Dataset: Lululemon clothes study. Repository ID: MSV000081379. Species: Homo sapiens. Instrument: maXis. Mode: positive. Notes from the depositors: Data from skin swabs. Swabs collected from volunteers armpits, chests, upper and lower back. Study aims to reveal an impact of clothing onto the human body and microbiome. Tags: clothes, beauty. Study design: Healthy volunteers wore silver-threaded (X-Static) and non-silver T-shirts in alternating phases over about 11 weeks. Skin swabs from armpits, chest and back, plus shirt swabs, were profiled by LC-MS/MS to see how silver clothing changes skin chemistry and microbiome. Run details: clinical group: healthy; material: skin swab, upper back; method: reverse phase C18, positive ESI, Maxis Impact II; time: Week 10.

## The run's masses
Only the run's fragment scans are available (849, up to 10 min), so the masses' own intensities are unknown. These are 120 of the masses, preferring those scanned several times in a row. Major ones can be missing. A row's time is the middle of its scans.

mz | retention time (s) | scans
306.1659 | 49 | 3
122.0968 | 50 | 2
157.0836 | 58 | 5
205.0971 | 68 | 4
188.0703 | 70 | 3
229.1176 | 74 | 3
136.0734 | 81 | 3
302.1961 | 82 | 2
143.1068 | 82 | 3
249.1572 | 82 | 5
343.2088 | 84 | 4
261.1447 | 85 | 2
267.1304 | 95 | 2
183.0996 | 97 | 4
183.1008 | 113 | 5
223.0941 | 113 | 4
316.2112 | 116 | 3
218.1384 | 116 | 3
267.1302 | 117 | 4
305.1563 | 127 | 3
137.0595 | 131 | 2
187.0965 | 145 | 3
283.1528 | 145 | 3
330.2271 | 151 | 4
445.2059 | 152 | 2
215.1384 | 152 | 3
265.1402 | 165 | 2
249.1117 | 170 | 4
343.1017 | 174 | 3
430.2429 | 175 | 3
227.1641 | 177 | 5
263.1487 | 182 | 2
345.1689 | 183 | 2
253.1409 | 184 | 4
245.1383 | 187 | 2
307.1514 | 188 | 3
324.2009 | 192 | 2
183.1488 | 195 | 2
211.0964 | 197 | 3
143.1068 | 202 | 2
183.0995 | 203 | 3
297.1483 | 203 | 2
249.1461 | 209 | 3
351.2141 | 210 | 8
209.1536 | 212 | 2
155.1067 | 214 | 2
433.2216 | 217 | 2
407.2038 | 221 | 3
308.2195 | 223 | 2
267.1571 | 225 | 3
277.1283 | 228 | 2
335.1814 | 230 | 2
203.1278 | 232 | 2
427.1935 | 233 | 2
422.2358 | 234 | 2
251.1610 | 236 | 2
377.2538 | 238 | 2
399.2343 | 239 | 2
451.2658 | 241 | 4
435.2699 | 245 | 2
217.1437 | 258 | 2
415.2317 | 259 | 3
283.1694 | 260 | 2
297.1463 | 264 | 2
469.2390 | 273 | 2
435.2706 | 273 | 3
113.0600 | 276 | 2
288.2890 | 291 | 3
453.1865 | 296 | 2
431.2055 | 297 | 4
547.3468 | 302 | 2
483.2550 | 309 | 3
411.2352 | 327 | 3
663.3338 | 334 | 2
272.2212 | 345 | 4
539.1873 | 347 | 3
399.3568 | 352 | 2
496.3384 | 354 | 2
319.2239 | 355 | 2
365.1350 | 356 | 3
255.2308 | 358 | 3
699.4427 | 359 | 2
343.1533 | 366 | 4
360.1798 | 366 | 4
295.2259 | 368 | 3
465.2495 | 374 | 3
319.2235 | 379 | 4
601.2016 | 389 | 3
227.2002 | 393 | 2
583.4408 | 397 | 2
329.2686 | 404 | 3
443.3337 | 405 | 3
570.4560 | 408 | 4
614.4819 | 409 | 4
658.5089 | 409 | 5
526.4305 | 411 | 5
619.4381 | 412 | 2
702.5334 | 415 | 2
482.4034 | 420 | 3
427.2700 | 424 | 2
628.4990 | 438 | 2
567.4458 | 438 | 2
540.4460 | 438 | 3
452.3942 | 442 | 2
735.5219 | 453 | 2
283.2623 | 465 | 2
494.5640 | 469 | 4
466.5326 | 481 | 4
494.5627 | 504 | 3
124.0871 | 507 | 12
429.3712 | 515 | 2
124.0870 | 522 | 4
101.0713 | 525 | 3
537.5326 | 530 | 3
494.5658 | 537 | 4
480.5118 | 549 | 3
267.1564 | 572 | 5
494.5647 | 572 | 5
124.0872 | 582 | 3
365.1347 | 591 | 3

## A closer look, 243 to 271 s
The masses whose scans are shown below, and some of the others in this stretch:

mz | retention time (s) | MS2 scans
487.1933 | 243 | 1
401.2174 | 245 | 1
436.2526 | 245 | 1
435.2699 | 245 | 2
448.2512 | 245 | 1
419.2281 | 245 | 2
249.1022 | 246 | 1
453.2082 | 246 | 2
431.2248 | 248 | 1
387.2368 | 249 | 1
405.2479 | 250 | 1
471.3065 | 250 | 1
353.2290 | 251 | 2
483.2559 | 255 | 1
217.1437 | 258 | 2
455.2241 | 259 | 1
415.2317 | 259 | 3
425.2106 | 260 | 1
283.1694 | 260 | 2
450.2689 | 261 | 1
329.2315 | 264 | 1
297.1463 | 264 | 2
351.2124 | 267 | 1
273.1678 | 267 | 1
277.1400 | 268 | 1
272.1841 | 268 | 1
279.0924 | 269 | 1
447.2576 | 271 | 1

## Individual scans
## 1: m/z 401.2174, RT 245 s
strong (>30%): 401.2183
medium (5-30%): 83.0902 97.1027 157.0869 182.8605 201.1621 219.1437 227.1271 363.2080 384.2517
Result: Tentative composition C20H33O8+. This ion alone may not settle the call.

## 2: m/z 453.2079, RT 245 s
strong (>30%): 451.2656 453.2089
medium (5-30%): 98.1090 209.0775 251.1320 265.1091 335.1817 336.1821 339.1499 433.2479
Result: Tentative composition C21H34NaO9+. This ion alone may not settle the call.

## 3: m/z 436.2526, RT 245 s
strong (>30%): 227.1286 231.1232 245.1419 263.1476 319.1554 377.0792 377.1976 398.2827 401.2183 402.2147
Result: Composition C20H38NO9+; not identified further. A better scan would help confirm this.
Fragment ions:
- 227.1286 C12H19O4+
- 231.1232 C11H19O5+
- 263.1476 C12H23O6+ (C8H15NO3 lost)
- 319.1554 C18H23O5+
- 401.2183 C20H33O8+ (H2O + NH3 lost)
- 402.2147 C19H32NO8+

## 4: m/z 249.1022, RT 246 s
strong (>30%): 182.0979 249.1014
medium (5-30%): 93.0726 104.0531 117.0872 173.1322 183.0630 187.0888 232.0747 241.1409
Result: Tentative composition C16H13N2O+.

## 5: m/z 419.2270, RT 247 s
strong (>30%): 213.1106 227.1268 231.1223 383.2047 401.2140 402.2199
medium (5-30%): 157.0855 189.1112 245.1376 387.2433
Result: Tentative composition C20H35O9+.
Fragment ions:
- 157.0855 C8H13O3+
- 189.1112 C9H17O4+
- 213.1106 C11H17O4+
- 227.1268 C12H19O4+ (C8H16O5 lost)
- 231.1223 C11H19O5+ (C9H16O4 lost)
- 245.1376 C12H21O5+ (C8H14O4 lost)
- 383.2047 C20H31O7+ (2 H2O lost)
- 401.2140 C20H33O8+ (H2O lost)

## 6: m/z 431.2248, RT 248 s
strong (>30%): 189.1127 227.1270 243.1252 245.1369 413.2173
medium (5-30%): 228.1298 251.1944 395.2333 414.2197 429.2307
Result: Tentative composition C21H35O9+. A better scan would help confirm this. Much of the strong signal is not assigned to this ion.

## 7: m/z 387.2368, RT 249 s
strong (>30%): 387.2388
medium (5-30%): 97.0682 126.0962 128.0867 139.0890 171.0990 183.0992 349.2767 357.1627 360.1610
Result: Composition C20H35O7+; not identified further. This ion alone may not settle the call. Much of the strong signal is not assigned to this ion.

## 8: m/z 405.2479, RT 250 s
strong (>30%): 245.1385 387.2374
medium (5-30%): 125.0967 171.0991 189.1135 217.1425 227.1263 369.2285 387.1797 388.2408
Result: Tentative composition C20H37O8+.
Fragment ions:
- 125.0967 C8H13O+
- 189.1135 C9H17O4+
- 217.1425 C11H21O4+ (C9H16O4 lost)
- 227.1263 C12H19O4+ (C8H18O4 lost)
- 245.1385 C12H21O5+ (C8H16O3 lost)
- 369.2285 C20H33O6+ (2 H2O lost)
- 387.2374 C20H35O7+ (H2O lost)

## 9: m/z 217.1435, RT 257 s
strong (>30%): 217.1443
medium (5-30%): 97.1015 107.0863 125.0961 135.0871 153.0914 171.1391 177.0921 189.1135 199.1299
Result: C11H21O4+; most likely C11H20O4 as [M+H]+. No structure assigned.
Structure candidates for C11H20O4 [M+H]+, most likely first:
- azelaic acid monoethyl ester, CCOC(=O)CCCCCCCC(=O)O 0.18
- not listed 0.82
Fragment ions:
- 97.1015 C7H13+ (C4H8O4 lost)
- 107.0863 C8H11+
- 125.0961 C8H13O+ (C3H8O3 lost)
- 153.0914 C9H13O2+
- 171.1391 C10H19O2+ (CH2O2 lost)
- 189.1135 C9H17O4+ (C2H4 lost)
- 217.1443 C11H21O4+ (precursor)

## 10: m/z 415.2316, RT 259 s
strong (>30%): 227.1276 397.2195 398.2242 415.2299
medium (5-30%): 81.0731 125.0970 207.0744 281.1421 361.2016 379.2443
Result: Composition C21H35O8+; not identified further. A better scan would help confirm this. Much of the strong signal is not assigned to this ion.

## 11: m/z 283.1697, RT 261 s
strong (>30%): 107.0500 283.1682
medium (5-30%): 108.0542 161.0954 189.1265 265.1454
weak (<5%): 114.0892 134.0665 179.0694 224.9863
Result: C19H23O2+; most likely C19H22O2 as [M+H]+. No structure assigned.
Fragment ions:
- 107.0500 C7H7O+ (C12H16O lost)
- 161.0954 C11H13O+ (C8H10O lost)
- 189.1265 C13H17O+ (C6H6O lost)
- 283.1682 C19H23O2+ (precursor)

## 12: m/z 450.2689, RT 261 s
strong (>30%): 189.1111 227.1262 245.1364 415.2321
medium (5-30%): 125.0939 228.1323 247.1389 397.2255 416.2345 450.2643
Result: Tentative composition C21H40NO9+.
Fragment ions:
- 189.1111 C9H17O4+
- 227.1262 C12H19O4+
- 245.1364 C12H21O5+
- 397.2255 C21H33O7+ (2 H2O + NH3 lost)
- 415.2321 C21H35O8+ (H2O + NH3 lost)

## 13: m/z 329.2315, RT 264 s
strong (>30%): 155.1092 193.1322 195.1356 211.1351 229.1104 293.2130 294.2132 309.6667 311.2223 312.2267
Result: Tentative composition C18H33O5+. Much of the strong signal is not assigned to this ion.

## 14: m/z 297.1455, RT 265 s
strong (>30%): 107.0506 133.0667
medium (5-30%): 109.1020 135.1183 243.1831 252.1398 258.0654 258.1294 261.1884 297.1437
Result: Composition C19H21O3+; not identified further. A better scan would help confirm this. Much of the strong signal is not assigned to this ion.

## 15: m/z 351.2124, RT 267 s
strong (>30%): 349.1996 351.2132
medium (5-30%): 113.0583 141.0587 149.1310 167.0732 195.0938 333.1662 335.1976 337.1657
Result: Tentative composition C20H31O5+. A better scan would help confirm this.

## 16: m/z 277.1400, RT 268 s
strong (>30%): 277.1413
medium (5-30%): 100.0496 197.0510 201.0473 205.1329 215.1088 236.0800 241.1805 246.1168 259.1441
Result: Tentative composition C14H22NaO4+. This ion alone may not settle the call.

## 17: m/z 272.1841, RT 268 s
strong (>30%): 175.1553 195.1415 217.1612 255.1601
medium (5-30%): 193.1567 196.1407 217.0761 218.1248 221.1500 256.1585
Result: Tentative composition C14H26NO4+. A better scan would help confirm this. Much of the strong signal is not assigned to this ion.

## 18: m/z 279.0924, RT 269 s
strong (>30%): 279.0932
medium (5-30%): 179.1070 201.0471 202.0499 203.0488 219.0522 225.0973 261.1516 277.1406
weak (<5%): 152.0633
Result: Tentative composition C18H16OP+.

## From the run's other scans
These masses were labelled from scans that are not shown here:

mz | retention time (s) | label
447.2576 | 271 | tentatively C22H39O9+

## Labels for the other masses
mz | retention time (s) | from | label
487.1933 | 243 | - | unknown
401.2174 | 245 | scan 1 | tentatively C20H33O8+
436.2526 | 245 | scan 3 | probably C20H38NO9+
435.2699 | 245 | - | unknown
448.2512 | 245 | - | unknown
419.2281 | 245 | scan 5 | tentatively C20H35O9+
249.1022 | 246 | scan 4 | tentatively C16H13N2O+
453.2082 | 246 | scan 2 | tentatively C21H34NaO9+
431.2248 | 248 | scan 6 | tentatively C21H35O9+ (the spectrum may be mixed)
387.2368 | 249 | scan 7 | probably C20H35O7+ (the spectrum may be mixed)
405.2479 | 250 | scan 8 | tentatively C20H37O8+
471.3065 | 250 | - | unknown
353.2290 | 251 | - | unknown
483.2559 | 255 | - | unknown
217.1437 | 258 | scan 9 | probably C11H20O4 [M+H]+
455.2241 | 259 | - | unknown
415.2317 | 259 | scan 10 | probably C21H35O8+ (the spectrum may be mixed)
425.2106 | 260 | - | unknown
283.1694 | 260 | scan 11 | probably C19H22O2 [M+H]+
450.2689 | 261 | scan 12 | tentatively C21H40NO9+
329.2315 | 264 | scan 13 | tentatively C18H33O5+ (the spectrum may be mixed)
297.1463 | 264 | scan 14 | probably C19H21O3+ (the spectrum may be mixed)
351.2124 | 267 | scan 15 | tentatively C20H31O5+
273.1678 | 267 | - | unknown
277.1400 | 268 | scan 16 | tentatively C14H22NaO4+
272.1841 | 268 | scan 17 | tentatively C14H26NO4+ (the spectrum may be mixed)
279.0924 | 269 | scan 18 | tentatively C18H16OP+